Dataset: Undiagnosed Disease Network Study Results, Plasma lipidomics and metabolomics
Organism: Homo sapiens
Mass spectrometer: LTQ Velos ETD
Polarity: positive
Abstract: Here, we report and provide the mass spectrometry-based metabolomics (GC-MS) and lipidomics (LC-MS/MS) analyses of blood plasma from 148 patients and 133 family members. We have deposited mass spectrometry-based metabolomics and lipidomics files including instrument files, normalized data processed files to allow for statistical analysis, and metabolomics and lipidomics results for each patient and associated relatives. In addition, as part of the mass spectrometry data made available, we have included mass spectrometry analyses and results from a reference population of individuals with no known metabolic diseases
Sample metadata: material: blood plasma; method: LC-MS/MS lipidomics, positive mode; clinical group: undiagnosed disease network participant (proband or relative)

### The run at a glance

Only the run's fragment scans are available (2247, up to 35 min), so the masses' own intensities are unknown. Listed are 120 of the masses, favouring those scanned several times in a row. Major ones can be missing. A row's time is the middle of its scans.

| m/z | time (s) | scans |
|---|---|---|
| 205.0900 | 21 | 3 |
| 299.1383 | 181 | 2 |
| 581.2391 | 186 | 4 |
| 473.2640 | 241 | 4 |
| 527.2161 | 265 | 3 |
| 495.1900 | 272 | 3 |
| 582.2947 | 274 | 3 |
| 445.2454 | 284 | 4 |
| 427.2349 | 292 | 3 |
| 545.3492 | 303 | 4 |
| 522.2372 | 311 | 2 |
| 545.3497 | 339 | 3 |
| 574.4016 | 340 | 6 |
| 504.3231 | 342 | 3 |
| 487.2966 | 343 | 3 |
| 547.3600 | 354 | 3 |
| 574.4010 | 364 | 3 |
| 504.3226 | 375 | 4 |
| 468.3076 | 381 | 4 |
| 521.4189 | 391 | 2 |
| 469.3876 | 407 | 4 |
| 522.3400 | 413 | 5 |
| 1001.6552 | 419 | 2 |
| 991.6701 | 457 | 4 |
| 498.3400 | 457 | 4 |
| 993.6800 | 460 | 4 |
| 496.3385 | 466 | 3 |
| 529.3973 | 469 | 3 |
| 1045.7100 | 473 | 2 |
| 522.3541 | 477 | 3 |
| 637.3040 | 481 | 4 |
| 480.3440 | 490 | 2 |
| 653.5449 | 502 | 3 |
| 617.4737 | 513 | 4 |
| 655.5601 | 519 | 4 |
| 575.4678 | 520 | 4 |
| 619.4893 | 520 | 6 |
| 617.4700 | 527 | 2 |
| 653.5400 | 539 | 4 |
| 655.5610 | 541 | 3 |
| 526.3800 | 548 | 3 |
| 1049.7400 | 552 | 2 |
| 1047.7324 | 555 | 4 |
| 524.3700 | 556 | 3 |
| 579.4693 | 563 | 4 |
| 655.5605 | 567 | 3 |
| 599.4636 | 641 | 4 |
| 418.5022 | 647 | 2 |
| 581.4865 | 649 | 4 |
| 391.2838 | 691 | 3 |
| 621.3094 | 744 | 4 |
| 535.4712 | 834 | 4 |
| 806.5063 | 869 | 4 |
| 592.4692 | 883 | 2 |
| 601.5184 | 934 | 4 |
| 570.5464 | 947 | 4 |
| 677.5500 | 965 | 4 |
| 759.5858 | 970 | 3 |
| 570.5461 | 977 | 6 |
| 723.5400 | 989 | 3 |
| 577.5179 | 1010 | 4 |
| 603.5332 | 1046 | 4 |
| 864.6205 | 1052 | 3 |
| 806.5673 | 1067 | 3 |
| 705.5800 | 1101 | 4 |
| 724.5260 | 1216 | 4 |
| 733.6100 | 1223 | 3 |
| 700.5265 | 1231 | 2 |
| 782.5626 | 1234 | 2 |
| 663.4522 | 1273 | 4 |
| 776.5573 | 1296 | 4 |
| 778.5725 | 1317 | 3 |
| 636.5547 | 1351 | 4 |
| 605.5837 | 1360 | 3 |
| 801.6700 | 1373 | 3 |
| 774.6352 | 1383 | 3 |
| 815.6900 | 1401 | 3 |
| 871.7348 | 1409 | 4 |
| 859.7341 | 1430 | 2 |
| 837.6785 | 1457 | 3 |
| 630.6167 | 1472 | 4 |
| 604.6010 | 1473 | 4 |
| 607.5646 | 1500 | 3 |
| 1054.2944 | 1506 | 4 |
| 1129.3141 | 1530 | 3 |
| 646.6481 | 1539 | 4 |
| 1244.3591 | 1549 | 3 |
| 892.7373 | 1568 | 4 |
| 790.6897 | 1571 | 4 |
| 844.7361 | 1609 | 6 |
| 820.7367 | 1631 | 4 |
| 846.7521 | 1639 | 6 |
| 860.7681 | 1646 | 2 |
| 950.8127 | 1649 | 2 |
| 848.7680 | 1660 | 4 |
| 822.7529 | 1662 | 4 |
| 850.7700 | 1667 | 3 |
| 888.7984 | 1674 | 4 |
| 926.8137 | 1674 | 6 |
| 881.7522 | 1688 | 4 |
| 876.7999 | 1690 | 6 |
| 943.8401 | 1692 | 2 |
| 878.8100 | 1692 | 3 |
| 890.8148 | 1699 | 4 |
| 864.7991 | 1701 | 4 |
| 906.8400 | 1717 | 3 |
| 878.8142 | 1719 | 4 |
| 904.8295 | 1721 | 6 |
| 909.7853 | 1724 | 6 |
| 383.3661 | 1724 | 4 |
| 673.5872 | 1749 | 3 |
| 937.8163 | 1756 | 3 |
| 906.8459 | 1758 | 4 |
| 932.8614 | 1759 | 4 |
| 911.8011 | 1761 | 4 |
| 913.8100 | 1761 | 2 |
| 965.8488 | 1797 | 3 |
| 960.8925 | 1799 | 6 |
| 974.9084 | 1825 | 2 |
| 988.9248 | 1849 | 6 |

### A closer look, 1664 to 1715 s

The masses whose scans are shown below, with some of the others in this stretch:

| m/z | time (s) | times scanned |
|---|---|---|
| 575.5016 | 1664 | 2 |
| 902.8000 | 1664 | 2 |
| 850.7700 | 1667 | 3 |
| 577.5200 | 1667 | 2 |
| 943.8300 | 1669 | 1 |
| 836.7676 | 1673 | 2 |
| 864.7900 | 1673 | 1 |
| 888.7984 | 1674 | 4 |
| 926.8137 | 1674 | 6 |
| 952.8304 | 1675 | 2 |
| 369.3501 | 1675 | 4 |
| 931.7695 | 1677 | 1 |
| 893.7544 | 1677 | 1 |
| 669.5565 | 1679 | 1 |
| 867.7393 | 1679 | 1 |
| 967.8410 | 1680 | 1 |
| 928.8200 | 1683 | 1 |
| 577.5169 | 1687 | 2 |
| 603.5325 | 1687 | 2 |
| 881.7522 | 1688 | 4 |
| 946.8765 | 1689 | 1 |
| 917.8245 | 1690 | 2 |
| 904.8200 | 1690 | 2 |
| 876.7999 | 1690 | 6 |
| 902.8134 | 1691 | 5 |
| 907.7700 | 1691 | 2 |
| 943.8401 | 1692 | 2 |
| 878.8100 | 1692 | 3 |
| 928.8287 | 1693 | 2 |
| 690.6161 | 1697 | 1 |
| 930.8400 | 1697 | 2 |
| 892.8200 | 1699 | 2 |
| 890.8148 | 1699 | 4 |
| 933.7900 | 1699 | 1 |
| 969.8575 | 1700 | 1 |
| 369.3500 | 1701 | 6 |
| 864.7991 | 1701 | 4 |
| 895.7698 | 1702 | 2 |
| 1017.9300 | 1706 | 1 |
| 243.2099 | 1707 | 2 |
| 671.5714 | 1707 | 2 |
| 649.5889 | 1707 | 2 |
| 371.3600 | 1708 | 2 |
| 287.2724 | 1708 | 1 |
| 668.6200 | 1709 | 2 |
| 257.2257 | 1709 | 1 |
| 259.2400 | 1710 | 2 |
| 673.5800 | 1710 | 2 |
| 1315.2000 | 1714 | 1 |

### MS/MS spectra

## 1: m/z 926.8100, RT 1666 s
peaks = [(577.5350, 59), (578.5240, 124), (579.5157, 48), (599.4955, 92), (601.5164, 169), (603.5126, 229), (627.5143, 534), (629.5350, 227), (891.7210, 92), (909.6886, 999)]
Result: Best ion formula, uncertain: C59H108NO6+. This scan alone may not settle the call. Some main peaks are unassigned, so the spectrum may be mixed.

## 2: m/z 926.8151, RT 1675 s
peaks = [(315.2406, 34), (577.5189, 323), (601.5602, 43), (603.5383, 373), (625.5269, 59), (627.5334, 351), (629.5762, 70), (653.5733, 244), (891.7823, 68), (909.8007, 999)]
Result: Composition C59H108NO6+; not identified further.

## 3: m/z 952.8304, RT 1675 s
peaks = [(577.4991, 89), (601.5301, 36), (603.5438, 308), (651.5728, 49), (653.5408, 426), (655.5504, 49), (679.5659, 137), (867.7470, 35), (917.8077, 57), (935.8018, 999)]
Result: Composition C61H110NO6+; not identified further.
Annotated peaks:
  577.4991: C40H65O2+
  651.5728: C44H75O3+
  679.5659: C45H75O4+
  935.8018: C61H107O6+ (loss of NH3)

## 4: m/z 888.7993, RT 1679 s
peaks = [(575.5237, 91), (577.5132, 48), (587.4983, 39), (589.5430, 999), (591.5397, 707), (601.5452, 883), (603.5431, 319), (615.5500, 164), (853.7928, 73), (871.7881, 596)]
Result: Composition C56H106NO6+; not identified further. This scan alone may not settle the call.

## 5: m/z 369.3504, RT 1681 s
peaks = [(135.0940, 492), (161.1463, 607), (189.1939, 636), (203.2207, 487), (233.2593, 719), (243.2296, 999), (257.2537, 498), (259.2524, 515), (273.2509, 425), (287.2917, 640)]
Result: Composition C27H45+; not identified further. This scan alone may not settle the call. Some main peaks are unassigned, so the spectrum may be mixed.

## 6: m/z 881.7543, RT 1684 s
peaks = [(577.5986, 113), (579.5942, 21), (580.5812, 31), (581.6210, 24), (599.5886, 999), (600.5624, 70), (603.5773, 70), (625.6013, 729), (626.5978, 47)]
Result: Composition C55H102NaO6+; not identified further. This scan alone may not settle the call.

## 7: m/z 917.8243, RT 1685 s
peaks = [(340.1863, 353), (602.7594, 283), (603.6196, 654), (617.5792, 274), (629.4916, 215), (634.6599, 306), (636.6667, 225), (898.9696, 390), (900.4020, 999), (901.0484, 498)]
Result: Best ion formula, uncertain: C57H109N2O6+. This scan alone may not settle the call.

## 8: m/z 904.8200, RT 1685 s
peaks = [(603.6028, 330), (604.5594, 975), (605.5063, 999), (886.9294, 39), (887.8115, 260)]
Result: Best ion formula, uncertain: C57H108NO6+. What was isolated is the M+2 isotope of that ion.

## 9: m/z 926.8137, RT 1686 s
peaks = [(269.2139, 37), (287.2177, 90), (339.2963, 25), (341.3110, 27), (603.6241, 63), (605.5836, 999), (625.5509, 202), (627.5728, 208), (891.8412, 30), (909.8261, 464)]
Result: Best ion formula, uncertain: C59H108NO6+.

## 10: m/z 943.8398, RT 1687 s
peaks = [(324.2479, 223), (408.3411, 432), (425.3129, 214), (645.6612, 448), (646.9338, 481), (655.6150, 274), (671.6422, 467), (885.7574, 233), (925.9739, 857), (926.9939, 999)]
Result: Best ion formula, uncertain: C59H111N2O6+. This ion alone may not settle the call.

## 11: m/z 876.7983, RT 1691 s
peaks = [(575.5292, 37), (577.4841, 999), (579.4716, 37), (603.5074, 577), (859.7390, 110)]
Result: Best ion formula, uncertain: C55H106NO6+.
Annotated peaks:
  577.4841: C36H65O5+

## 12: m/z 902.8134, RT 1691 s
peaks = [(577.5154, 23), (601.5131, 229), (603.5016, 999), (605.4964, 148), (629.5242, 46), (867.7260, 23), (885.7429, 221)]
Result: Best ion formula, uncertain: C57H108NO6+.

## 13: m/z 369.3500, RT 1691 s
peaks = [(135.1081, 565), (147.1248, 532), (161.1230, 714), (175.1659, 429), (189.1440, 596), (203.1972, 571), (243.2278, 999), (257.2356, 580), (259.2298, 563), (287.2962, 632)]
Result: Composition C27H45+; not identified further. This scan alone may not settle the call. Some main peaks are unassigned, so the spectrum may be mixed.

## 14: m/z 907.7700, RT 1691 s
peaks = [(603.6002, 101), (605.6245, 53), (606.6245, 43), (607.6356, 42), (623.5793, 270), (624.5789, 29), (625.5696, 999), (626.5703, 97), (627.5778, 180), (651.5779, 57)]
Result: Composition C57H104NaO6+; not identified further. This scan alone may not settle the call.

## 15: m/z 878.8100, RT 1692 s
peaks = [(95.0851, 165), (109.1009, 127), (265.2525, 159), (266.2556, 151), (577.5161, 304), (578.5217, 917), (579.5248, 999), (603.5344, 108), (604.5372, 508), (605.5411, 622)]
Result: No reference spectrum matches. No confident formula. Fragments with one fitting formula: 109.1009 C8H13+, 95.0851 C7H11+.

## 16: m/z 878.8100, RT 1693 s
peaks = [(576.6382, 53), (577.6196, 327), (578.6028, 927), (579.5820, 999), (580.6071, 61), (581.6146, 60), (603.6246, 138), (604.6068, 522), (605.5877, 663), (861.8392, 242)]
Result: Best ion formula, uncertain: C55H106NO6+. What was isolated is the M+2 isotope of that ion.

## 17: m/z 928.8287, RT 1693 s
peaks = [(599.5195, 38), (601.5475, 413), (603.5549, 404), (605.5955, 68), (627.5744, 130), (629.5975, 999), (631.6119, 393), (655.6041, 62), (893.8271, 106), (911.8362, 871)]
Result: Best ion formula, uncertain: C59H110NO6+.

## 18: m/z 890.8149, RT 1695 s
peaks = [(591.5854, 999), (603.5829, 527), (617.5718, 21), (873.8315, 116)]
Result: Composition C56H108NO6+; not identified further. This scan alone may not settle the call.

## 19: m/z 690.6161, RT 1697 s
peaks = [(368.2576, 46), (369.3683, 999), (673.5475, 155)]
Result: Best ion formula, uncertain: C47H80NO2+. This scan alone may not settle the call. Some main peaks are unassigned, so the spectrum may be mixed.

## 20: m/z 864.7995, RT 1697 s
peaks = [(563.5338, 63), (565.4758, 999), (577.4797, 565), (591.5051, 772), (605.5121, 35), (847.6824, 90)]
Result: Best ion formula, uncertain: C54H106NO6+. Some main peaks are unassigned, so the spectrum may be mixed.

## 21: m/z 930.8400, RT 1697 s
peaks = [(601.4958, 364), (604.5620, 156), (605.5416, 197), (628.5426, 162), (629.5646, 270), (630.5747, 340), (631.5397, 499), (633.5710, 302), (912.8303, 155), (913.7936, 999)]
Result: Best ion formula, uncertain: C59H110NO6+. What was isolated is the M+2 isotope of that ion.

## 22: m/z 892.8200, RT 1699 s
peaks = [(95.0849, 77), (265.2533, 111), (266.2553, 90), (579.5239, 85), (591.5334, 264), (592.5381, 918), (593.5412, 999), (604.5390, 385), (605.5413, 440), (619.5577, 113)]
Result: Composition C56H108NO6+; not identified further. What was isolated is the M+2 isotope of that ion.

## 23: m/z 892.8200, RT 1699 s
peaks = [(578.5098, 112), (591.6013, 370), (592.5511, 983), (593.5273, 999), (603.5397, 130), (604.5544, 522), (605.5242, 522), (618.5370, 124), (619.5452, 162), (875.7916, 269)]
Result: Best ion formula, uncertain: C56H108NO6+. What was isolated is the M+2 isotope of that ion.

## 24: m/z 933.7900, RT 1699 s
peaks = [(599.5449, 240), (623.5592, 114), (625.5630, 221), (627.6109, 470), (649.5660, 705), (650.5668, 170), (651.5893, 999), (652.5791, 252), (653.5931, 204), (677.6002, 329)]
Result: Best ion formula, uncertain: C59H106NaO6+. This ion alone may not settle the call.

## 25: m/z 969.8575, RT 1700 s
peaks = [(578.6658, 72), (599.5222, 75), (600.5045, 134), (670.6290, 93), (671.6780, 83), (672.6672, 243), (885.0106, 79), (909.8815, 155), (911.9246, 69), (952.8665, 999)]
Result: Best ion formula, uncertain: C61H113N2O6+. This ion alone may not settle the call.

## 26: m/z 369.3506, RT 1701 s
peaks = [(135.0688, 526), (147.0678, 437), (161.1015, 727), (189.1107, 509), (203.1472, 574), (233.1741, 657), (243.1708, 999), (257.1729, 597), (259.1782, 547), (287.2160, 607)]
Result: Composition C27H45+; not identified further. This scan alone may not settle the call. Some main peaks are unassigned, so the spectrum may be mixed.

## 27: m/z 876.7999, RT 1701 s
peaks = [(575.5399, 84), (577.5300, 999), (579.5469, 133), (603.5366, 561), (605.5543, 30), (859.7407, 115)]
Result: Composition C55H106NO6+; not identified further.

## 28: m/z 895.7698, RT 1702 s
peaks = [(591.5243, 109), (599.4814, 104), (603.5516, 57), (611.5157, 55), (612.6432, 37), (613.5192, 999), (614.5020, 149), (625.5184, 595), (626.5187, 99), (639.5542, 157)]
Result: Likely formula C56H104O6 ([M+Na]+, ion C56H104NaO6+).
Annotated peaks:
  613.5192: C40H69O4+
  625.5184: C39H70NaO4+

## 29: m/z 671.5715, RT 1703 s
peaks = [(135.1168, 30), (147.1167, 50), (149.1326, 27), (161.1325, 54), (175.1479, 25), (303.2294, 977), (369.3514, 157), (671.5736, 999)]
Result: Level 3: C45H76O2 | [M+Na]+ | CE 18:2 or isomer.
Annotated peaks:
  161.1325: C12H17+
  303.2294: C18H32NaO2+
  369.3514: C27H45+
  671.5736: C45H76NaO2+ (precursor)

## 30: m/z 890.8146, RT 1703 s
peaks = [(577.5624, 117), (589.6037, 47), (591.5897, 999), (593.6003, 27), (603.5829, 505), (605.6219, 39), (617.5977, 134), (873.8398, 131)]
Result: Appears at about the same time as scan 28, and together they fit one molecule, C56H104O6, as [M+Na]+ there and [M+NH4]+ here. That would make the ion C56H108NO6+.

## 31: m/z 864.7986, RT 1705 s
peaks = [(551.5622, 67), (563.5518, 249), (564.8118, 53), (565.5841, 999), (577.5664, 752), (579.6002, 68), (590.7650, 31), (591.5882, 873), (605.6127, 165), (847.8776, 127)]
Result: Composition C54H106NO6+; not identified further. This scan alone may not settle the call.

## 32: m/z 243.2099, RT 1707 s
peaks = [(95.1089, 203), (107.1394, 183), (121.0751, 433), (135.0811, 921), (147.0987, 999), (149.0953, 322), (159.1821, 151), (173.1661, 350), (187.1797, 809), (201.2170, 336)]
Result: Composition C18H27+; not identified further. This scan alone may not settle the call. Some main peaks are unassigned, so the spectrum may be mixed.

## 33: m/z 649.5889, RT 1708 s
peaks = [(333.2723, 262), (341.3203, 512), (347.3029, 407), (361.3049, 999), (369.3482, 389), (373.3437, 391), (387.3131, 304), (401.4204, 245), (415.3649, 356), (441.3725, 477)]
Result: Elutes with scan 29, and together they fit one molecule, C45H76O2, as [M+Na]+ there and [M+H]+ here. The ion is then C45H77O2+.

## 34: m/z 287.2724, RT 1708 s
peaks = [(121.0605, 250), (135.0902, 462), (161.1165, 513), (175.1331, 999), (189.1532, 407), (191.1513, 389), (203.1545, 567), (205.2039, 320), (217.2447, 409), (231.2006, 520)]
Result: Composition C21H35+; not identified further. This scan alone may not settle the call. Some main peaks are unassigned, so the spectrum may be mixed.

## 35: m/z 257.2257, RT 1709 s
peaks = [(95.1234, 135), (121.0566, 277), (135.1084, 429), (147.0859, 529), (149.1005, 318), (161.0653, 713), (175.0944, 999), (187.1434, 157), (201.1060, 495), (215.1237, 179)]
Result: Composition C19H29+; not identified further. This scan alone may not settle the call. Some main peaks are unassigned, so the spectrum may be mixed.

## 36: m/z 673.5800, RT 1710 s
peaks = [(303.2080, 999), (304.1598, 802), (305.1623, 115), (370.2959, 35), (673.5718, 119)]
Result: Tentatively the lipid CE 18:2 (C45H76O2, [M+Na]+). What was isolated is the M+2 isotope of that ion.

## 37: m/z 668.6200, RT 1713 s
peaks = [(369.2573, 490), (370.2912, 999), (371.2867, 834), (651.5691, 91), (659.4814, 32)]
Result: Best ion formula, uncertain: C41H82NO5+. This scan alone may not settle the call. Some main peaks are unassigned, so the spectrum may be mixed.

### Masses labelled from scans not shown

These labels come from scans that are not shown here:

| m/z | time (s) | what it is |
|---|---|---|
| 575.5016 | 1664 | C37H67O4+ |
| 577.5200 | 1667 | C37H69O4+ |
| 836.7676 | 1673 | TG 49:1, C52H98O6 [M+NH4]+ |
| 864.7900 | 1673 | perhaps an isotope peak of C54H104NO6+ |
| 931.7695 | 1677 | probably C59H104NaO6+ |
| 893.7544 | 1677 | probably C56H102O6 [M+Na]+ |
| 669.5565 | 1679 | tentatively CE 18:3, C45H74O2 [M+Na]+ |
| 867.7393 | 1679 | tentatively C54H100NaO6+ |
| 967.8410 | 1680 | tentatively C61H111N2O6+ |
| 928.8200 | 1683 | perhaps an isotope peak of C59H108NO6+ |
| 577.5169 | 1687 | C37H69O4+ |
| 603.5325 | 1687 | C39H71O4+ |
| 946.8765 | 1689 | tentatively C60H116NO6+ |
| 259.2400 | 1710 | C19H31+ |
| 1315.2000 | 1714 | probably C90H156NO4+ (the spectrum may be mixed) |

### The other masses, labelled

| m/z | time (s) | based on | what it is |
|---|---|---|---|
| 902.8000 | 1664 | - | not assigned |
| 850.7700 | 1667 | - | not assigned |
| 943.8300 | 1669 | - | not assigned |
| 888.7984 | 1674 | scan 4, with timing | probably [M+NH4]+ of the molecule that gives 893.7544 (C56H102O6) |
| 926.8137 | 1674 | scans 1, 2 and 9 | tentatively C59H108NO6+ (the spectrum may be mixed) |
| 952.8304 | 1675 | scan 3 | C61H110NO6+ |
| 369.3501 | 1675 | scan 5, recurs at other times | probably C27H45+ (the spectrum may be mixed) (perhaps background, or a peak's tail) |
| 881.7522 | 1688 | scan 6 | probably C55H102NaO6+ |
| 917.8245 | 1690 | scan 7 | tentatively C57H109N2O6+ |
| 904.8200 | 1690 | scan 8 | perhaps an isotope peak of C57H108NO6+ |
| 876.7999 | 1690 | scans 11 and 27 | tentatively C55H106NO6+ |
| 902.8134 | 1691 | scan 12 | tentatively C57H108NO6+ |
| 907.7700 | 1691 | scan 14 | probably C57H104NaO6+ |
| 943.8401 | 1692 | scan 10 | tentatively C59H111N2O6+ |
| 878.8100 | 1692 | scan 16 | perhaps an isotope peak of C55H106NO6+ |
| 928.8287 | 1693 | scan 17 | tentatively C59H110NO6+ |
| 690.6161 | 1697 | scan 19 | tentatively C47H80NO2+ (the spectrum may be mixed) |
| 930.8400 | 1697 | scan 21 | perhaps an isotope peak of C59H110NO6+ |
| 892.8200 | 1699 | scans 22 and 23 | perhaps an isotope peak of C56H108NO6+ |
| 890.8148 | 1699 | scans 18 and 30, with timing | probably [M+NH4]+ of the molecule that gives 895.7698 (C56H104O6) |
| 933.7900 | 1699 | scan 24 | tentatively C59H106NaO6+ |
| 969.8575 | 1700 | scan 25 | tentatively C61H113N2O6+ |
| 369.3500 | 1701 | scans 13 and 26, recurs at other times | probably C27H45+ (the spectrum may be mixed) (perhaps background, or a peak's tail) |
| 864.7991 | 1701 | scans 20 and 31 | tentatively C54H106NO6+ (the spectrum may be mixed) |
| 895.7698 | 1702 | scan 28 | probably C56H104O6 [M+Na]+ |
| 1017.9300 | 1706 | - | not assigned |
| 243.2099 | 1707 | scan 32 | probably C18H27+ (the spectrum may be mixed) |
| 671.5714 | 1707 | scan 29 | tentatively CE 18:2 or an isomer, C45H76O2 [M+Na]+ |
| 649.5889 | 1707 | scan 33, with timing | probably [M+H]+ of the molecule that gives 671.5714 (tentatively CE 18:2 or an isomer) |
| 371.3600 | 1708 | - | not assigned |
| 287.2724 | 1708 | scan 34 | probably C21H35+ (the spectrum may be mixed) |
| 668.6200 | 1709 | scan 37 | tentatively C41H82NO5+ (the spectrum may be mixed) |
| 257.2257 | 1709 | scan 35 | probably C19H29+ (the spectrum may be mixed) |
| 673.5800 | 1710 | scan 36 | perhaps an isotope peak of C45H76NaO2+ |

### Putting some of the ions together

- At 1677 s, 2 masses probably come from one molecule, C56H102O6: 893.7544 [M+Na]+ and 888.7984 [M+NH4]+.
- At 1702 s, 2 masses probably come from one molecule, C56H104O6: 895.7698 [M+Na]+ and 890.8148 [M+NH4]+.
- At 1707 s, 2 masses probably come from one molecule, tentatively CE 18:2 or an isomer (C45H76O2): 671.5714 [M+Na]+ and 649.5889 [M+H]+.